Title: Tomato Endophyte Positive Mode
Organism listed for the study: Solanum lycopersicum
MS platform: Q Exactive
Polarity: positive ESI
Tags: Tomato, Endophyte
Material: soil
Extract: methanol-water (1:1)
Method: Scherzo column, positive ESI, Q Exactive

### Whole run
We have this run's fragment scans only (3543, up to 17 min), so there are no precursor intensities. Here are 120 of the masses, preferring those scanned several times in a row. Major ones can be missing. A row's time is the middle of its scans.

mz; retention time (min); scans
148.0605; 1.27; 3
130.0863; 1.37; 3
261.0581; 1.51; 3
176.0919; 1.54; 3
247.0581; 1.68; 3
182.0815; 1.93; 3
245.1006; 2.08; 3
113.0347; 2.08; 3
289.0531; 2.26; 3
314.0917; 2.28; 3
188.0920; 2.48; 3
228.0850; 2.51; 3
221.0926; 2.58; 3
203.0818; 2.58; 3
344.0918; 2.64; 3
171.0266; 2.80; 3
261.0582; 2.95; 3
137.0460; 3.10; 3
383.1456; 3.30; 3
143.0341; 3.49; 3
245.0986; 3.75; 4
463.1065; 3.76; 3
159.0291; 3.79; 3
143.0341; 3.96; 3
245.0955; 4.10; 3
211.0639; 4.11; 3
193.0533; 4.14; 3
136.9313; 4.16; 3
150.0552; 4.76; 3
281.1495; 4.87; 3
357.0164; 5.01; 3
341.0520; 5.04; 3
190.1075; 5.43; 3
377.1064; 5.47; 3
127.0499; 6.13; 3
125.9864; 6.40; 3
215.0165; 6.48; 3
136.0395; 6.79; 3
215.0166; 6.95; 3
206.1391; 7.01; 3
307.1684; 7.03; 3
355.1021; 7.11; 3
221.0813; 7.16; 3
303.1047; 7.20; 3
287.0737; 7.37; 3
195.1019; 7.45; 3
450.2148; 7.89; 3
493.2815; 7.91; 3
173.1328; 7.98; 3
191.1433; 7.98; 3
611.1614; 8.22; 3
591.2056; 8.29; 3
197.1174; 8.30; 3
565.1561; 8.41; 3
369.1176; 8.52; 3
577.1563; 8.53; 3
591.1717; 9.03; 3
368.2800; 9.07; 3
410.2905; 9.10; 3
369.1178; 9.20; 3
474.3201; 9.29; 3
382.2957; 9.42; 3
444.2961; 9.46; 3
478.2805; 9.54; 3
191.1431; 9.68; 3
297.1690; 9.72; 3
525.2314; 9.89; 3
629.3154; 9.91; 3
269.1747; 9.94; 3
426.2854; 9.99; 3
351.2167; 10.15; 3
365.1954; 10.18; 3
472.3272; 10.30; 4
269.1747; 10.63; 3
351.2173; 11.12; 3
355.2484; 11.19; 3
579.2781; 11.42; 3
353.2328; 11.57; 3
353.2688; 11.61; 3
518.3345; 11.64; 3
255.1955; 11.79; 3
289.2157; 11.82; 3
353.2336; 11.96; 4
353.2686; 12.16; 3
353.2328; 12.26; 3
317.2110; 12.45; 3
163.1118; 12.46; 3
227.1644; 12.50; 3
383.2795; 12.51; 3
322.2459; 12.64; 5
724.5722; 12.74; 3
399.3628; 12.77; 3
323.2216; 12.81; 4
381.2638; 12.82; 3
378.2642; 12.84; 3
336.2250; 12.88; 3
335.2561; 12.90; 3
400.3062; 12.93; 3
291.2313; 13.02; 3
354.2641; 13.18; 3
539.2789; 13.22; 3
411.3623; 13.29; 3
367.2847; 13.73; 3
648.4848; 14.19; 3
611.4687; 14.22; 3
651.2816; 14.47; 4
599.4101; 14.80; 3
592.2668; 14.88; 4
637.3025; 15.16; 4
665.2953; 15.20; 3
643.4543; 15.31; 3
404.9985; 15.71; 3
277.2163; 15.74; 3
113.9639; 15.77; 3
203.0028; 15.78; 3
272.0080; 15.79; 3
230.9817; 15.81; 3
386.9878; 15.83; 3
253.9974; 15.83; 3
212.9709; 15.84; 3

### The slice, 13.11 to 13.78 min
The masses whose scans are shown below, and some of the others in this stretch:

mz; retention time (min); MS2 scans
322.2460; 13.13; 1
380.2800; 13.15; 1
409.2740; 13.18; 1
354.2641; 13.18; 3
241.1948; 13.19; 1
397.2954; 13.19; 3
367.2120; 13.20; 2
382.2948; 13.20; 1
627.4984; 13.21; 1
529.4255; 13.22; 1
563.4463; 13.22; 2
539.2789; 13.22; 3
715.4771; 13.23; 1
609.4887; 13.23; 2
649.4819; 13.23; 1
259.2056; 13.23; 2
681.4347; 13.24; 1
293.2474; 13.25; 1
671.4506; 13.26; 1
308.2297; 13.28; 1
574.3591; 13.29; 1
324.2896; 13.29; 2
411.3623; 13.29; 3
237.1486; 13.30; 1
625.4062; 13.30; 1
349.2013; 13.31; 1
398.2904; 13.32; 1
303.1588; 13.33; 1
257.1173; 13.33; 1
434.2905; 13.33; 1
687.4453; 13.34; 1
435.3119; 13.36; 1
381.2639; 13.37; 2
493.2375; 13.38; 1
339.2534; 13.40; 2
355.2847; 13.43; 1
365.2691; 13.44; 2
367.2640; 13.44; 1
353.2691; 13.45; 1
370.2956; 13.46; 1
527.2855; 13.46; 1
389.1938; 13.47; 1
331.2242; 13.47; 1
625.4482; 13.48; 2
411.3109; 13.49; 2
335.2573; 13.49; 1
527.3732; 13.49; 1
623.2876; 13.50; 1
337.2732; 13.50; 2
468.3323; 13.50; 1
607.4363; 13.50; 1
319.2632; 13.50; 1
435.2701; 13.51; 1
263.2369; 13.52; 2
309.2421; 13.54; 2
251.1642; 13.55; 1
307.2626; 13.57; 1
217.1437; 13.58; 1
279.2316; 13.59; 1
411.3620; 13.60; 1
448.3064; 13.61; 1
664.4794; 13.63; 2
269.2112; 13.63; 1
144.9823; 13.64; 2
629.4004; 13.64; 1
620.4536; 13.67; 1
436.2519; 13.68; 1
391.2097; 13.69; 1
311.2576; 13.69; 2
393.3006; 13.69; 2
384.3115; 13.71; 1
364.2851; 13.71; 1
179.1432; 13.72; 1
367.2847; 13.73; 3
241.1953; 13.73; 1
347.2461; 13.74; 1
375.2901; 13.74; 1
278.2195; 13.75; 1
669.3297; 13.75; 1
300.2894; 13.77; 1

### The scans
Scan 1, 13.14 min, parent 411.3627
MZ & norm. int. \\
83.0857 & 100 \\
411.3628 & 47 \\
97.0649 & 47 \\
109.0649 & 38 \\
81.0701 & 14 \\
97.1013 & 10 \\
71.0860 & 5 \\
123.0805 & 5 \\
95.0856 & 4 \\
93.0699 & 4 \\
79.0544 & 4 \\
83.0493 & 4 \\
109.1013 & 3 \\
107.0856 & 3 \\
[M+H]+ of C29H46O; best candidate, uncertain: Stigmasta-4,22-dien-3-one, CCC(C=CC(C)C1CCC2C3CCC4=CC(=O)CCC4(C)C3CCC12C)C(C)C. Likely class: Steroids and steroid derivatives.
Assigned peaks: m/z 411.3628 precursor; m/z 123.0805 C8H11O+; m/z 109.0649 C7H9O+; m/z 97.1013 C7H13+; m/z 97.0649 C6H9O+; m/z 95.0856 C7H11+; m/z 93.0699 C7H9+; m/z 83.0857 C6H11+; m/z 81.0701 C6H9+; m/z 71.0860 C5H11+
Possible structures for C29H46O [M+H]+ (probability): Stigmasta-4,22-dien-3-one, CCC(C=CC(C)C1CCC2C3CCC4=CC(=O)CCC4(C)C3CCC12C)C(C)C, p=0.55; none of these, p=0.45

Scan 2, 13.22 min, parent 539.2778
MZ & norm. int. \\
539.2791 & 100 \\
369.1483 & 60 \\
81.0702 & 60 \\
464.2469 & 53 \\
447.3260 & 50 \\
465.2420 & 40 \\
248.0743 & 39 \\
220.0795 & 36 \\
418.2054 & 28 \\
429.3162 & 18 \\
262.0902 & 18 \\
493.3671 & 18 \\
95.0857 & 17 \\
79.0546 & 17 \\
Likely formula C27H42N2O7S ([M+H]+, ion C27H43N2O7S+).
Assigned peaks: m/z 539.2791 precursor; m/z 465.2420 C24H37N2O5S+ loss of C3H6O2; m/z 464.2469 C25H38NO5S+ loss of C2H5NO2; m/z 418.2054 C23H32NO4S+ loss of C4H11NO3; m/z 369.1483 C17H25N2O5S+ loss of C10H18O2; m/z 262.0902 C14H16NO2S+; m/z 248.0743 C13H14NO2S+; m/z 220.0795 C12H14NOS+; m/z 95.0857 C7H11+; m/z 81.0702 C6H9+; m/z 79.0546 C6H7+

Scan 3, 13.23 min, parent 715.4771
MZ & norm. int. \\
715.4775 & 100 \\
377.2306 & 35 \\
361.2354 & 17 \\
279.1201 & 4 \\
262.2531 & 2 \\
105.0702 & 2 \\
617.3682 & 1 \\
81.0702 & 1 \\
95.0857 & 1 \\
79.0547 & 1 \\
Tentative composition C40H68NaO9+.
Assigned peaks: m/z 715.4775 precursor; m/z 377.2306 C20H34NaO5+; m/z 361.2354 C20H34NaO4+; m/z 279.1201 C13H20NaO5+; m/z 105.0702 C8H9+
Possible structures for C40H68O9 [M+Na]+ (probability): CCCCCC(O)C=CC1C(O)CC(=O)C1CCCCCCC(=O)OC1CC(CCCCCCC(=O)O)C(C=CC(O)CCCCC)C1O, p=0.12; CCCCCC(O)C=CC1C(O)CC(=O)C1CCCCCCC(=O)OC1CC(O)C(C=CC(O)CCCCC)C1CCCCCCC(=O)O, p=0.04; none of these, p=0.84

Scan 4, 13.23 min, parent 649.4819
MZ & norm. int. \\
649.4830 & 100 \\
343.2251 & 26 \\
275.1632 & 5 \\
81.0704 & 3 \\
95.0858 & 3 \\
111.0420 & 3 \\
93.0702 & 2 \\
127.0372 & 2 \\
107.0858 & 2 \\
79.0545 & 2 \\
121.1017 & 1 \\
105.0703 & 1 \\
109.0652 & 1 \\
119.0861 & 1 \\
Tentative composition C40H66NaO5+.
Assigned peaks: m/z 649.4830 precursor; m/z 343.2251 C20H32NaO3+; m/z 127.0372 C4H8NaO3+; m/z 121.1017 C9H13+; m/z 119.0861 C9H11+; m/z 111.0420 C4H8NaO2+; m/z 109.0652 C7H9O+; m/z 107.0858 C8H11+; m/z 105.0703 C8H9+; m/z 95.0858 C7H11+; m/z 93.0702 C7H9+; m/z 81.0704 C6H9+; m/z 79.0545 C6H7+

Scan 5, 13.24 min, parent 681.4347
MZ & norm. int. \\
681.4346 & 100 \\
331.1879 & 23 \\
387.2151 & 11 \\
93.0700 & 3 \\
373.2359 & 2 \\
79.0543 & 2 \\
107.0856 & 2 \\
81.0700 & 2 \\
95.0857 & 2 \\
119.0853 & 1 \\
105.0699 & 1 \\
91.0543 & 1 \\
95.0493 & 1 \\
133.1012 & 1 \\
Likely formula C39H62O8 ([M+Na]+, ion C39H62NaO8+).
Assigned peaks: m/z 681.4346 precursor; m/z 331.1879 C18H28NaO4+; m/z 133.1012 C10H13+; m/z 119.0853 C9H11+; m/z 107.0856 C8H11+; m/z 105.0699 C8H9+; m/z 95.0857 C7H11+; m/z 95.0493 C6H7O+; m/z 93.0700 C7H9+; m/z 91.0543 C7H7+; m/z 81.0700 C6H9+; m/z 79.0543 C6H7+

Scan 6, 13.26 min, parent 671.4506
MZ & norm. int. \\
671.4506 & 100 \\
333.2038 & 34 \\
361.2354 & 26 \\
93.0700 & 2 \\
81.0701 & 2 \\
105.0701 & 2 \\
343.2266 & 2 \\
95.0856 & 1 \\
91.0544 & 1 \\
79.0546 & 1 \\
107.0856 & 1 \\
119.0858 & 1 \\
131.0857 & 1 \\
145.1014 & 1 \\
Tentative composition C38H64NaO8+.
Assigned peaks: m/z 671.4506 precursor; m/z 361.2354 C20H34NaO4+; m/z 343.2266 C22H31O3+; m/z 333.2038 C18H30NaO4+; m/z 105.0701 C8H9+; m/z 95.0856 C7H11+; m/z 93.0700 C7H9+; m/z 91.0544 C7H7+; m/z 81.0701 C6H9+

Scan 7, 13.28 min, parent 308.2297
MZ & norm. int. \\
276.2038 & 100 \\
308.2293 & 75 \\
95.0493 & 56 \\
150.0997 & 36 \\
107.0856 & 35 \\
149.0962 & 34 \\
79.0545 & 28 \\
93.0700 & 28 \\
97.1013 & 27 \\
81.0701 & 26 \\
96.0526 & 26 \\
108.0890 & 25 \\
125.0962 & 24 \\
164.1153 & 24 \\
Tentative composition C19H31O3+. What was isolated is the M+1 isotope of that ion.

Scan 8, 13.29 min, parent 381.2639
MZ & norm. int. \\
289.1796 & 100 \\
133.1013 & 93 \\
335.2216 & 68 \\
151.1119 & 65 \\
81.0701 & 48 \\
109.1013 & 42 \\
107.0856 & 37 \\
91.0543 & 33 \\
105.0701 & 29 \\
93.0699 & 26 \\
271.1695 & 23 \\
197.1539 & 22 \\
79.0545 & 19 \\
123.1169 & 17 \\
Ion formula C22H37O5+; adduct and structure open.
Assigned peaks: m/z 335.2216 C20H31O4+ loss of C2H6O; m/z 197.1539 C12H21O2+ loss of C10H16O3; m/z 151.1119 C10H15O+; m/z 133.1013 C10H13+; m/z 123.1169 C9H15+; m/z 109.1013 C8H13+; m/z 107.0856 C8H11+; m/z 105.0701 C8H9+; m/z 93.0699 C7H9+; m/z 91.0543 C7H7+; m/z 81.0701 C6H9+; m/z 79.0545 C6H7+

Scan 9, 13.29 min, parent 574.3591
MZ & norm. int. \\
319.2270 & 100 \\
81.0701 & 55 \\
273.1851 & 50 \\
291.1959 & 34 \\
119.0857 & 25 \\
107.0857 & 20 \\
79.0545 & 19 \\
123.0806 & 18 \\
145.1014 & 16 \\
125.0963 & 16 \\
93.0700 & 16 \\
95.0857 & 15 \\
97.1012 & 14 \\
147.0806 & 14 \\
Tentative composition C29H52NO10+.
Assigned peaks: m/z 319.2270 C20H31O3+; m/z 291.1959 C18H27O3+; m/z 273.1851 C18H25O2+; m/z 147.0806 C10H11O+; m/z 145.1014 C11H13+; m/z 125.0963 C8H13O+; m/z 123.0806 C8H11O+; m/z 119.0857 C9H11+; m/z 107.0857 C8H11+; m/z 97.1012 C7H13+; m/z 95.0857 C7H11+; m/z 93.0700 C7H9+; m/z 81.0701 C6H9+; m/z 79.0545 C6H7+

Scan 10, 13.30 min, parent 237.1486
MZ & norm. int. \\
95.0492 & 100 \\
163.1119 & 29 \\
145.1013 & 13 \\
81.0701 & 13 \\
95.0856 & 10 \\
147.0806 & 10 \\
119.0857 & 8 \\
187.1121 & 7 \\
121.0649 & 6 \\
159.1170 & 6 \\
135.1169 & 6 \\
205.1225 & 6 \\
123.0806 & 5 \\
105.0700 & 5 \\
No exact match. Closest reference: FA 18:3;O2 ([M+H-H2O]+ 293.2111), shifted by -56.0626 (-C4H8). Ion formula C14H21O3+. The link is tentative.
Assigned peaks: m/z 205.1225 C13H17O2+ loss of CH4O; m/z 187.1121 C13H15O+; m/z 163.1119 C11H15O+ loss of C3H6O2; m/z 159.1170 C12H15+ loss of C2H6O3; m/z 147.0806 C10H11O+ loss of C4H10O2; m/z 145.1013 C11H13+ loss of C3H8O3; m/z 135.1169 C10H15+ loss of C4H6O3; m/z 123.0806 C8H11O+ loss of C6H10O2; m/z 121.0649 C8H9O+ loss of C6H12O2; m/z 119.0857 C9H11+ loss of C5H10O3; m/z 105.0700 C8H9+ loss of C6H12O3; m/z 95.0856 C7H11+ loss of C7H10O3; m/z 95.0492 C6H7O+ loss of C8H14O2; m/z 81.0701 C6H9+ loss of C8H12O3

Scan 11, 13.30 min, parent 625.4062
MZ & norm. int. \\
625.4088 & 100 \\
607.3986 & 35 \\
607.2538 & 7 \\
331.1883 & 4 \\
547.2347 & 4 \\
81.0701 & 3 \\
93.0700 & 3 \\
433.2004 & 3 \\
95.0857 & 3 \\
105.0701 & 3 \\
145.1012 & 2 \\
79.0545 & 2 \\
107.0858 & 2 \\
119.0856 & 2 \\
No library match. Candidate ion formulas, none certain: C33H57N2O9+ 0.44; C36H58NaO7+ 0.09. Fragments with one fitting formula: 145.1012 C11H13+, 119.0856 C9H11+, 107.0858 C8H11+, 105.0701 C8H9+, 95.0857 C7H11+, 93.0700 C7H9+, 81.0701 C6H9+, 79.0545 C6H7+.

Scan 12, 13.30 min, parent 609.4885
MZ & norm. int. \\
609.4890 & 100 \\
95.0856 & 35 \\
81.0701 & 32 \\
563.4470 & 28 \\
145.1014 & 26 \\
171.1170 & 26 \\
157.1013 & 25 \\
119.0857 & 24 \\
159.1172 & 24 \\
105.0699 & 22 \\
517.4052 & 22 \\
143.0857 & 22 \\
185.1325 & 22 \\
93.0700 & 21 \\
Tentative composition C40H65O4+. A better scan would help confirm this.
Assigned peaks: m/z 609.4890 precursor; m/z 563.4470 C38H59O3+ loss of C2H6O; m/z 185.1325 C14H17+; m/z 171.1170 C13H15+; m/z 159.1172 C12H15+; m/z 157.1013 C12H13+; m/z 145.1014 C11H13+; m/z 143.0857 C11H11+; m/z 119.0857 C9H11+; m/z 105.0699 C8H9+; m/z 95.0856 C7H11+; m/z 93.0700 C7H9+; m/z 81.0701 C6H9+

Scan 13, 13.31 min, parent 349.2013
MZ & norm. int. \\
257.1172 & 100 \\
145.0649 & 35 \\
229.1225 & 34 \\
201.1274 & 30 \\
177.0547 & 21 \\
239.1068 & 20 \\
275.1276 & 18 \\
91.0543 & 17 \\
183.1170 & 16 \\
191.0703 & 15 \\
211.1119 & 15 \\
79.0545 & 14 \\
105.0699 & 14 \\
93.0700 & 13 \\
Tentative composition C20H29O5+.
Assigned peaks: m/z 275.1276 C16H19O4+ loss of C4H10O; m/z 229.1225 C15H17O2+ loss of C5H12O3; m/z 201.1274 C14H17O+ loss of C6H12O4; m/z 191.0703 C11H11O3+ loss of C9H18O2; m/z 183.1170 C14H15+ loss of C6H14O5; m/z 177.0547 C10H9O3+ loss of C10H20O2; m/z 145.0649 C10H9O+; m/z 105.0699 C8H9+; m/z 93.0700 C7H9+; m/z 91.0543 C7H7+; m/z 79.0545 C6H7+

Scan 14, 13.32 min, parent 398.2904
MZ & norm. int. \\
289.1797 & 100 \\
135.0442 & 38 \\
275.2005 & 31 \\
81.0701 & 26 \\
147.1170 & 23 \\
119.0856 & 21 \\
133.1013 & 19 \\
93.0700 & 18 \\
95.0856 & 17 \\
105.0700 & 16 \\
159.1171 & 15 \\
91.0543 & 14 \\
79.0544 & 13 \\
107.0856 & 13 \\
Tentative composition C22H40NO5+.
Assigned peaks: m/z 159.1171 C12H15+; m/z 147.1170 C11H15+; m/z 135.0442 C8H7O2+; m/z 133.1013 C10H13+; m/z 119.0856 C9H11+; m/z 107.0856 C8H11+; m/z 105.0700 C8H9+; m/z 95.0856 C7H11+; m/z 93.0700 C7H9+; m/z 91.0543 C7H7+; m/z 81.0701 C6H9+; m/z 79.0544 C6H7+

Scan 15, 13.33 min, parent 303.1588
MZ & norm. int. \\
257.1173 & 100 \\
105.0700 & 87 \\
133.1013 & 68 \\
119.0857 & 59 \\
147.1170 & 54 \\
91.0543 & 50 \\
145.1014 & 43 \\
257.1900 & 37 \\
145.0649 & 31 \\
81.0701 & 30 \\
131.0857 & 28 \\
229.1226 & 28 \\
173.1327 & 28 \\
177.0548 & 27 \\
Tentative composition C18H23O4+.
Assigned peaks: m/z 257.1173 C16H17O3+ loss of C2H6O; m/z 229.1226 C15H17O2+ loss of C3H6O2; m/z 177.0548 C10H9O3+ loss of C8H14O; m/z 173.1327 C13H17+ loss of C5H6O4; m/z 147.1170 C11H15+ loss of C7H8O4; m/z 145.1014 C11H13+ loss of C7H10O4; m/z 145.0649 C10H9O+ loss of C8H14O3; m/z 133.1013 C10H13+ loss of C8H10O4; m/z 131.0857 C10H11+ loss of C8H12O4; m/z 119.0857 C9H11+ loss of C9H12O4; m/z 105.0700 C8H9+ loss of C10H14O4; m/z 91.0543 C7H7+; m/z 81.0701 C6H9+

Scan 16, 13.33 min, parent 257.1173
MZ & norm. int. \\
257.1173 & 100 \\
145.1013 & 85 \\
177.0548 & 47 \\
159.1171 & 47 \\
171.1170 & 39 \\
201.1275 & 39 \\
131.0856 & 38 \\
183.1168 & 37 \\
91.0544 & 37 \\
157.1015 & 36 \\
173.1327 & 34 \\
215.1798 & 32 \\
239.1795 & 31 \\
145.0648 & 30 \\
Ion formula C16H17O3+; adduct and structure open.
Assigned peaks: m/z 257.1173 precursor; m/z 201.1275 C14H17O+ loss of C2O2; m/z 183.1168 C14H15+ loss of C2H2O3; m/z 177.0548 C10H9O3+ loss of C6H8; m/z 173.1327 C13H17+ loss of C3O3; m/z 171.1170 C13H15+ loss of C3H2O3; m/z 159.1171 C12H15+ loss of C4H2O3; m/z 157.1015 C12H13+ loss of C4H4O3; m/z 145.1013 C11H13+ loss of C5H4O3; m/z 145.0648 C10H9O+ loss of C6H8O2; m/z 131.0856 C10H11+ loss of C6H6O3; m/z 91.0544 C7H7+ loss of C9H10O3

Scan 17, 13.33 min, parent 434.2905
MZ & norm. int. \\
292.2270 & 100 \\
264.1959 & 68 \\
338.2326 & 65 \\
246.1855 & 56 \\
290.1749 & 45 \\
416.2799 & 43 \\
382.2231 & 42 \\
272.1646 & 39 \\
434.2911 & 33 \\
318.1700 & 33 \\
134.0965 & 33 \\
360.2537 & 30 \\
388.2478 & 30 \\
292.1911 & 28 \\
Ion formula C25H40NO5+; adduct and structure open.
Assigned peaks: m/z 434.2911 precursor; m/z 416.2799 C25H38NO4+ loss of H2O; m/z 388.2478 C23H34NO4+ loss of C2H6O; m/z 360.2537 C22H34NO3+ loss of C3H6O2; m/z 338.2326 C19H32NO4+ loss of C6H8O; m/z 318.1700 C18H24NO4+ loss of C7H16O; m/z 292.2270 C18H30NO2+ loss of C7H10O3; m/z 292.1911 C17H26NO3+ loss of C8H14O2; m/z 290.1749 C17H24NO3+ loss of C8H16O2; m/z 272.1646 C17H22NO2+ loss of C8H18O3; m/z 264.1959 C16H26NO2+ loss of C9H14O3; m/z 246.1855 C16H24NO+ loss of C9H16O4; m/z 134.0965 C9H12N+

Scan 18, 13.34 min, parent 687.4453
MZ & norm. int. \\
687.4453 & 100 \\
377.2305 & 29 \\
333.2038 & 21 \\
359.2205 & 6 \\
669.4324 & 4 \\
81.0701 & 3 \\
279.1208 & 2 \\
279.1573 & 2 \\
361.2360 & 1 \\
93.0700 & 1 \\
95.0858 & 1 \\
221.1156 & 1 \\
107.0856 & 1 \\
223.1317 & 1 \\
Tentative composition C38H64NaO9+.
Assigned peaks: m/z 687.4453 precursor; m/z 669.4324 C38H62NaO8+ loss of H2O; m/z 377.2305 C20H34NaO5+; m/z 333.2038 C18H30NaO4+; m/z 279.1573 C14H24NaO4+; m/z 279.1208 C13H20NaO5+; m/z 223.1317 C11H20NaO3+; m/z 221.1156 C11H18NaO3+; m/z 107.0856 C8H11+; m/z 95.0858 C7H11+; m/z 93.0700 C7H9+; m/z 81.0701 C6H9+

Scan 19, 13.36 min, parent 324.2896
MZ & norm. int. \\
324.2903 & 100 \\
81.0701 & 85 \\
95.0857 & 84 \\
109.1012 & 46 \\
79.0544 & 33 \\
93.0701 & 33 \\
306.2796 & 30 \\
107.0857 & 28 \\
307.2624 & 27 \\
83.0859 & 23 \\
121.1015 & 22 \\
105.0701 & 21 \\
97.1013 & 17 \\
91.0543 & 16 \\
Likely formula C20H37NO2 ([M+H]+, ion C20H38NO2+).
Assigned peaks: m/z 324.2903 precursor; m/z 307.2624 C20H35O2+ loss of NH3; m/z 306.2796 C20H36NO+ loss of H2O; m/z 121.1015 C9H13+; m/z 109.1012 C8H13+; m/z 107.0857 C8H11+; m/z 105.0701 C8H9+; m/z 97.1013 C7H13+; m/z 95.0857 C7H11+; m/z 93.0701 C7H9+; m/z 91.0543 C7H7+; m/z 83.0859 C6H11+; m/z 81.0701 C6H9+; m/z 79.0544 C6H7+

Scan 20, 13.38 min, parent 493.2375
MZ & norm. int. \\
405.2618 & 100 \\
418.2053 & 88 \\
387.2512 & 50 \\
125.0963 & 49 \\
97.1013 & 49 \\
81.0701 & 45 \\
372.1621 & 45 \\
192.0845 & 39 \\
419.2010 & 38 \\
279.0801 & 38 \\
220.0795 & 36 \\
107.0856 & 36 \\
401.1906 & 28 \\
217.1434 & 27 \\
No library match. No confident formula. Mass differences fit C2H5NO2 to 418.2053. Fragments with one fitting formula: 125.0963 C8H13O+, 107.0856 C8H11+, 97.1013 C7H13+, 81.0701 C6H9+.

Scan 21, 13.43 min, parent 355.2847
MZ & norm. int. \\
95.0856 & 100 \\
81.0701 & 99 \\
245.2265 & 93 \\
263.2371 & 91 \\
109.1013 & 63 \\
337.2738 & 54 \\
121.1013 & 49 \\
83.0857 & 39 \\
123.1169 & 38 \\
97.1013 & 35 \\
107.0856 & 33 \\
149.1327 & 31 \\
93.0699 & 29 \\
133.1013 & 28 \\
Likely formula C21H38O4 ([M+H]+, ion C21H39O4+).
Assigned peaks: m/z 337.2738 C21H37O3+ loss of H2O; m/z 263.2371 C18H31O+ loss of C3H8O3; m/z 245.2265 C18H29+; m/z 149.1327 C11H17+; m/z 133.1013 C10H13+; m/z 123.1169 C9H15+; m/z 121.1013 C9H13+; m/z 109.1013 C8H13+; m/z 107.0856 C8H11+; m/z 97.1013 C7H13+; m/z 95.0856 C7H11+; m/z 93.0699 C7H9+; m/z 83.0857 C6H11+; m/z 81.0701 C6H9+

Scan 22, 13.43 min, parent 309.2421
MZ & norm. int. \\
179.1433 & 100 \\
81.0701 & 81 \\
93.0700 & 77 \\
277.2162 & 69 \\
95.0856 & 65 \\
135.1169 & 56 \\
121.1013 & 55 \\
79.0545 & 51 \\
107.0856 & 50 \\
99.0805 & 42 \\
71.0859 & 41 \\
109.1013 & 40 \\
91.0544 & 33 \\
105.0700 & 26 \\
Tentatively the lipid FA 18:3;O methyl ester (C19H32O3, [M+H]+).
Assigned peaks: m/z 277.2162 C18H29O2+ loss of CH4O; m/z 179.1433 C12H19O+ loss of C7H14O2; m/z 135.1169 C10H15+ loss of C9H18O3; m/z 121.1013 C9H13+ loss of C10H20O3; m/z 109.1013 C8H13+; m/z 107.0856 C8H11+; m/z 105.0700 C8H9+; m/z 99.0805 C6H11O+; m/z 95.0856 C7H11+; m/z 93.0700 C7H9+; m/z 91.0544 C7H7+; m/z 81.0701 C6H9+; m/z 79.0545 C6H7+; m/z 71.0859 C5H11+

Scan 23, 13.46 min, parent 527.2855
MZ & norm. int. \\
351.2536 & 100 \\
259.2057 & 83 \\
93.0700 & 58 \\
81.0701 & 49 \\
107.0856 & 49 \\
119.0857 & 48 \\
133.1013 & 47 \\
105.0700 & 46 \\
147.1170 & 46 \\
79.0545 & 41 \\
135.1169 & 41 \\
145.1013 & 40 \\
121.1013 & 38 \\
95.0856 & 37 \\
Ion formula C27H43O10+; adduct and structure open.
Assigned peaks: m/z 351.2536 C21H35O4+ loss of C6H8O6; m/z 259.2057 C18H27O+; m/z 147.1170 C11H15+; m/z 145.1013 C11H13+; m/z 135.1169 C10H15+; m/z 133.1013 C10H13+; m/z 121.1013 C9H13+; m/z 119.0857 C9H11+; m/z 107.0856 C8H11+; m/z 105.0700 C8H9+; m/z 95.0856 C7H11+; m/z 93.0700 C7H9+; m/z 81.0701 C6H9+; m/z 79.0545 C6H7+

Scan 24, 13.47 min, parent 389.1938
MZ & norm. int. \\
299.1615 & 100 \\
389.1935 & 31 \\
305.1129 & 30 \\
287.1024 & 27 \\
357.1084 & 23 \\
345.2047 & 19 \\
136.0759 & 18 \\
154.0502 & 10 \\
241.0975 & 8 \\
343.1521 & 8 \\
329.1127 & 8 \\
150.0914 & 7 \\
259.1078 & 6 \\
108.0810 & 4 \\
Likely formula C20H30O6 ([M+Na]+, ion C20H30NaO6+). A better scan would help confirm this.
Assigned peaks: m/z 389.1935 precursor; m/z 345.2047 C19H30NaO4+ loss of CO2; m/z 343.1521 C18H24NaO5+ loss of C2H6O; m/z 299.1615 C17H24NaO3+ loss of C3H6O3

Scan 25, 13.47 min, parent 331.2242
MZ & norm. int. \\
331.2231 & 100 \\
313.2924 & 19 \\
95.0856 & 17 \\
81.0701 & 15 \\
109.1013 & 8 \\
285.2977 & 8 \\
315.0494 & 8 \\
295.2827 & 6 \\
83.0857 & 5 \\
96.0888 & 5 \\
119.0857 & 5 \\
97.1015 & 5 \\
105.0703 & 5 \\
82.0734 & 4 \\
Appears at about the same time as scan 22, and together they fit one molecule, C19H32O3, as [M+H]+ there and [M+Na]+ here. The ion is then C19H32NaO3+.
Assigned peaks: m/z 331.2231 precursor; m/z 119.0857 C9H11+; m/z 109.1013 C8H13+; m/z 105.0703 C8H9+; m/z 97.1015 C7H13+; m/z 95.0856 C7H11+; m/z 83.0857 C6H11+; m/z 81.0701 C6H9+

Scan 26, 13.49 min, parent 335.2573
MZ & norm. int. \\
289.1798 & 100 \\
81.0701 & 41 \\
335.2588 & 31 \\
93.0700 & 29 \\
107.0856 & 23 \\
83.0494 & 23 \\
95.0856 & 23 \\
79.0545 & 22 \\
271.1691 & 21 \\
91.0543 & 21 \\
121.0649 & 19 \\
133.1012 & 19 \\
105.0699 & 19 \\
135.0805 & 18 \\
Ion formula C21H35O3+; adduct and structure open. A better scan would help confirm this.
Assigned peaks: m/z 335.2588 precursor; m/z 135.0805 C9H11O+; m/z 133.1012 C10H13+; m/z 121.0649 C8H9O+; m/z 107.0856 C8H11+; m/z 105.0699 C8H9+; m/z 95.0856 C7H11+; m/z 93.0700 C7H9+; m/z 91.0543 C7H7+; m/z 83.0494 C5H7O+; m/z 81.0701 C6H9+; m/z 79.0545 C6H7+

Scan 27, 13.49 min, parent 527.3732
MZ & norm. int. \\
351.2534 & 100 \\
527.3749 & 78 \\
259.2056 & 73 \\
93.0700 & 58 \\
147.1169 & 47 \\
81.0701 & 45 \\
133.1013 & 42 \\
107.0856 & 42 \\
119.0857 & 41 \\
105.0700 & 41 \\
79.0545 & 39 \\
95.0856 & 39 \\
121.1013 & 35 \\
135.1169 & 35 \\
Ion formula C33H51O5+; adduct and structure open.
Assigned peaks: m/z 527.3749 precursor; m/z 351.2534 C21H35O4+ loss of C12H16O; m/z 259.2056 C18H27O+; m/z 147.1169 C11H15+; m/z 135.1169 C10H15+; m/z 133.1013 C10H13+; m/z 121.1013 C9H13+; m/z 119.0857 C9H11+; m/z 107.0856 C8H11+; m/z 105.0700 C8H9+; m/z 95.0856 C7H11+; m/z 93.0700 C7H9+; m/z 81.0701 C6H9+; m/z 79.0545 C6H7+

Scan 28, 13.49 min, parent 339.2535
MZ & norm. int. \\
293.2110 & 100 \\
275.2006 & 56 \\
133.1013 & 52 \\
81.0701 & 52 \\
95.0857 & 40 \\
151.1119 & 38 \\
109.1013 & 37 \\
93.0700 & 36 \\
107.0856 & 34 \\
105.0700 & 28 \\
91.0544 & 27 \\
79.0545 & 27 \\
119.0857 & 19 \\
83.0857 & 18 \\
Tentatively the lipid FA 18:3;O2 ethyl ester (C20H34O4, [M+H]+).
Assigned peaks: m/z 293.2110 C18H29O3+ loss of C2H6O; m/z 275.2006 C18H27O2+; m/z 151.1119 C10H15O+ loss of C10H20O3; m/z 133.1013 C10H13+; m/z 119.0857 C9H11+; m/z 109.1013 C8H13+; m/z 107.0856 C8H11+; m/z 105.0700 C8H9+; m/z 95.0857 C7H11+; m/z 93.0700 C7H9+; m/z 91.0544 C7H7+; m/z 83.0857 C6H11+; m/z 81.0701 C6H9+; m/z 79.0545 C6H7+

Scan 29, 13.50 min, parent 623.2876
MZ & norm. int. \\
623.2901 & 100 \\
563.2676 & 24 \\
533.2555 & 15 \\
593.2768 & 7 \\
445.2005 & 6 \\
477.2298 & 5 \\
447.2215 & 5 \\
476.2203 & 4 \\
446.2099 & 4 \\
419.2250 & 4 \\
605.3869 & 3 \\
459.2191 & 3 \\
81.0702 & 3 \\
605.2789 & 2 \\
Likely formula C36H38N4O6 ([M+H]+, ion C36H39N4O6+). Likely class: Tetrapyrroles and derivatives.
Assigned peaks: m/z 623.2901 precursor; m/z 605.2789 C36H37N4O5+ loss of H2O; m/z 593.2768 C35H37N4O5+ loss of CH2O; m/z 563.2676 C34H35N4O4+ loss of C2H4O2; m/z 533.2555 C33H33N4O3+ loss of C3H6O3; m/z 477.2298 C30H29N4O2+ loss of C6H10O4; m/z 447.2215 C31H29NO2+•; m/z 81.0702 C6H9+

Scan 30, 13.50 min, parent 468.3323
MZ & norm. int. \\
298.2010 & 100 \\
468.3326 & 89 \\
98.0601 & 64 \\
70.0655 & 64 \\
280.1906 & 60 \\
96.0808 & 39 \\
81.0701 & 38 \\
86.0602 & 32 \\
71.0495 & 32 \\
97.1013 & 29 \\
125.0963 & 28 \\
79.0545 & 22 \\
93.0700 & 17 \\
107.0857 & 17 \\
Tentative composition C26H46NO6+.
Assigned peaks: m/z 468.3326 precursor; m/z 298.2010 C16H28NO4+ loss of C10H18O2; m/z 280.1906 C16H26NO3+ loss of C10H20O3; m/z 125.0963 C8H13O+; m/z 107.0857 C8H11+; m/z 98.0601 C5H8NO+; m/z 97.1013 C7H13+; m/z 96.0808 C6H10N+; m/z 93.0700 C7H9+; m/z 86.0602 C4H8NO+; m/z 81.0701 C6H9+; m/z 79.0545 C6H7+; m/z 71.0495 C4H7O+; m/z 70.0655 C4H8N+

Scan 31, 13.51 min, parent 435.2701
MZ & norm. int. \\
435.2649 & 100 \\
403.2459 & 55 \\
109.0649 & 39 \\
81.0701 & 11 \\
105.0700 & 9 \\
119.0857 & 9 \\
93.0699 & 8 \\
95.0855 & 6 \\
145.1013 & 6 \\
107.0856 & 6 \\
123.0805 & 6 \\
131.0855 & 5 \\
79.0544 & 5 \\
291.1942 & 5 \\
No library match. Candidate ion formulas, none certain: C20H39N2O8+ 0.37. Fragments with one fitting formula: 145.1013 C11H13+, 131.0855 C10H11+, 119.0857 C9H11+, 109.0649 C7H9O+, 107.0856 C8H11+, 105.0700 C8H9+, 95.0855 C7H11+, 93.0699 C7H9+, 81.0701 C6H9+, 79.0544 C6H7+.

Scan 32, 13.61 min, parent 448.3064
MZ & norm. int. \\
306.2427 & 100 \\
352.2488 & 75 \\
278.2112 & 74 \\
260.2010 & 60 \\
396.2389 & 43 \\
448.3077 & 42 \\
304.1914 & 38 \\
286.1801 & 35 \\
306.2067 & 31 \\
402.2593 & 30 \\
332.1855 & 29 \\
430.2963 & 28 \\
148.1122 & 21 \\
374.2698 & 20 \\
Ion formula C26H42NO5+; adduct and structure open.
Assigned peaks: m/z 448.3077 precursor; m/z 430.2963 C26H40NO4+ loss of H2O; m/z 374.2698 C23H36NO3+ loss of C3H6O2; m/z 352.2488 C20H34NO4+ loss of C6H8O; m/z 332.1855 C19H26NO4+ loss of C7H16O; m/z 306.2427 C19H32NO2+ loss of C7H10O3; m/z 306.2067 C18H28NO3+ loss of C8H14O2; m/z 304.1914 C18H26NO3+ loss of C8H16O2; m/z 286.1801 C18H24NO2+ loss of C8H18O3; m/z 278.2112 C17H28NO2+ loss of C9H14O3; m/z 260.2010 C17H26NO+ loss of C9H16O4; m/z 148.1122 C10H14N+

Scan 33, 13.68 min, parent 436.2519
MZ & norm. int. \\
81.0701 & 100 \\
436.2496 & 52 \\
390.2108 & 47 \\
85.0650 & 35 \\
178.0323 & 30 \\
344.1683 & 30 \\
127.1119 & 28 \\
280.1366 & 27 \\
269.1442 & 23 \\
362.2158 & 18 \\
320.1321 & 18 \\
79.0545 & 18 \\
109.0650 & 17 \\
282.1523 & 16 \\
Ion formula C24H38NO4S+; adduct and structure open.
Assigned peaks: m/z 436.2496 precursor; m/z 390.2108 C22H32NO3S+ loss of C2H6O; m/z 362.2158 C21H32NO2S+ loss of C3H6O2; m/z 320.1321 C17H22NO3S+ loss of C7H16O; m/z 282.1523 C15H24NO2S+ loss of C9H14O2; m/z 280.1366 C15H22NO2S+ loss of C9H16O2; m/z 269.1442 C14H23NO2S+•; m/z 178.0323 C9H8NOS+; m/z 127.1119 C8H15O+; m/z 109.0650 C7H9O+; m/z 85.0650 C5H9O+; m/z 81.0701 C6H9+; m/z 79.0545 C6H7+

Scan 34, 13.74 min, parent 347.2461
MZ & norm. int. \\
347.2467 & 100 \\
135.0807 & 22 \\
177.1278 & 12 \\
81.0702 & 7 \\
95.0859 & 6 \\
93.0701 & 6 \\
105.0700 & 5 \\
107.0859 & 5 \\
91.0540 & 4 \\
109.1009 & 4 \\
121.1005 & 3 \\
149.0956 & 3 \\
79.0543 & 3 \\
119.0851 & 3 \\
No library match. No confident formula. Fragments with one fitting formula: 135.0807 C9H11O+, 121.1005 C9H13+, 119.0851 C9H11+, 109.1009 C8H13+, 107.0859 C8H11+, 105.0700 C8H9+, 95.0859 C7H11+, 93.0701 C7H9+, 91.0540 C7H7+, 81.0702 C6H9+, 79.0543 C6H7+. Often a marker: 91.0540 (benzyl or tropylium); isomers are possible.

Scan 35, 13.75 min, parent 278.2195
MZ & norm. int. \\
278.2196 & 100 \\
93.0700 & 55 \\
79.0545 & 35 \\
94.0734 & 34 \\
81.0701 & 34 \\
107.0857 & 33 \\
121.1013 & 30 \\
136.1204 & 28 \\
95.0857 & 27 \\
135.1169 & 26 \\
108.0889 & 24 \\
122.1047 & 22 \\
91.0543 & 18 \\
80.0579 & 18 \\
Tentatively the lipid FA 18:3;O (C18H30O3, [M+H-H2O]+). What was isolated is the M+1 isotope of that ion.

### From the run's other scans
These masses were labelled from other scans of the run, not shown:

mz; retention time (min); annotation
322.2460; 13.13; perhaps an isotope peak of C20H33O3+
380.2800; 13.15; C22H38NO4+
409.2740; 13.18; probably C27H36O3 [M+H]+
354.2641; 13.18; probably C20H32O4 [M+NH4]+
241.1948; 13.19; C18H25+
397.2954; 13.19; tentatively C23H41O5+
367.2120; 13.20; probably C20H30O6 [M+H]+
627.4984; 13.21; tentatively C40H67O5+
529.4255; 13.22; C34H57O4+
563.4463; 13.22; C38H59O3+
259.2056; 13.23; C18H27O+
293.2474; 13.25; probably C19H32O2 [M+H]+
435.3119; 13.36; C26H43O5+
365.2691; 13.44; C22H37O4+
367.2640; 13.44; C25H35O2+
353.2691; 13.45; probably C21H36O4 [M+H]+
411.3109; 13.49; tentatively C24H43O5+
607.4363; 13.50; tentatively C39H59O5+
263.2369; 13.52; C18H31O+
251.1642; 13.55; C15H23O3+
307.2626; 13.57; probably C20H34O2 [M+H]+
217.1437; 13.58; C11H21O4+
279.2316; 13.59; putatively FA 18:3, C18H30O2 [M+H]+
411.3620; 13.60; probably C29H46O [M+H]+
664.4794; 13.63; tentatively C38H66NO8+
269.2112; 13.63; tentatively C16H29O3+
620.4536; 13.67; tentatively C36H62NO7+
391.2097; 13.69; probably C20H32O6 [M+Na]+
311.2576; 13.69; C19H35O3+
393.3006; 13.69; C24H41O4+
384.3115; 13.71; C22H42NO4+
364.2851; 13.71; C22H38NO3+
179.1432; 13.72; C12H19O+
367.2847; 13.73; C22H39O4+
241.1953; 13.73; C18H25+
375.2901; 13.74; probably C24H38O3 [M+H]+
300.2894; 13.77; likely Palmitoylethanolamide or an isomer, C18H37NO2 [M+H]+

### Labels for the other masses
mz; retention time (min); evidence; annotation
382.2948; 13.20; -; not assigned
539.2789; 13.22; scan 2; probably C27H42N2O7S [M+H]+
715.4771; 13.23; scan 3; tentatively C40H68NaO9+
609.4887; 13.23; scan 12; tentatively C40H65O4+
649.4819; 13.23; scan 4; tentatively C40H66NaO5+
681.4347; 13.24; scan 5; probably C39H62O8 [M+Na]+
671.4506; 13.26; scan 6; tentatively C38H64NaO8+
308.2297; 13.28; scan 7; perhaps an isotope peak of C19H31O3+
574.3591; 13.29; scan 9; tentatively C29H52NO10+
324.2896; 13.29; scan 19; probably C20H37NO2 [M+H]+
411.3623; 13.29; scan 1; tentatively Stigmasta-4,22-dien-3-one, C29H46O [M+H]+
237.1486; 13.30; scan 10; C14H21O3+
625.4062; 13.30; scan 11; not assigned
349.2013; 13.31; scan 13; tentatively C20H29O5+
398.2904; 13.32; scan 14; tentatively C22H40NO5+
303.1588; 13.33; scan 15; tentatively C18H23O4+
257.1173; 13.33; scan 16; C16H17O3+
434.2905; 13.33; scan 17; C25H40NO5+
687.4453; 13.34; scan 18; tentatively C38H64NaO9+
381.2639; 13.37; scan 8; C22H37O5+
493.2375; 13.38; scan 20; not assigned
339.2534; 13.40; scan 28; tentatively FA 18:3;O2 ethyl ester, C20H34O4 [M+H]+
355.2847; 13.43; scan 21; probably C21H38O4 [M+H]+
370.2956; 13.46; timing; probably [M+NH4]+ of the molecule that gives 353.2691 (C21H36O4)
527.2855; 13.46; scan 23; C27H43O10+
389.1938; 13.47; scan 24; probably C20H30O6 [M+Na]+
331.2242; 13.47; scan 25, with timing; probably [M+Na]+ of the molecule that gives 309.2421 (tentatively FA 18:3;O methyl ester)
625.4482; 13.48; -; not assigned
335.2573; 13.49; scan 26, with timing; probably [M+H-H2O]+ of the molecule that gives 353.2691 (C21H36O4)
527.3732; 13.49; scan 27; C33H51O5+
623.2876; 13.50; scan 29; probably C36H38N4O6 [M+H]+
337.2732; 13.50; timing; probably [M+H-H2O]+ of the molecule that gives 355.2847 (C21H38O4)
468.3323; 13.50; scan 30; tentatively C26H46NO6+
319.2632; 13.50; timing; probably [M+H-2H2O]+ of the molecule that gives 355.2847 (C21H38O4)
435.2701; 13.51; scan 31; not assigned
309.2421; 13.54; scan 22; tentatively FA 18:3;O methyl ester, C19H32O3 [M+H]+
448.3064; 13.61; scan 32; C26H42NO5+
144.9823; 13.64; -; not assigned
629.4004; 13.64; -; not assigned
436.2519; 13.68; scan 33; C24H38NO4S+
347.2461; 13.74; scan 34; not assigned
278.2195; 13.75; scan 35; perhaps an isotope peak of C18H29O2+
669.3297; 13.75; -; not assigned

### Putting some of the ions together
- At 13.43 min, 3 masses probably come from one molecule, C21H38O4: 355.2847 [M+H]+, 337.2732 [M+H-H2O]+ and 319.2632 [M+H-2H2O]+.
- At 13.45 min, 3 masses probably come from one molecule, C21H36O4: 353.2691 [M+H]+, 370.2956 [M+NH4]+ and 335.2573 [M+H-H2O]+.
- At 13.54 min, 2 masses probably come from one molecule, tentatively FA 18:3;O methyl ester (C19H32O3): 309.2421 [M+H]+ and 331.2242 [M+Na]+.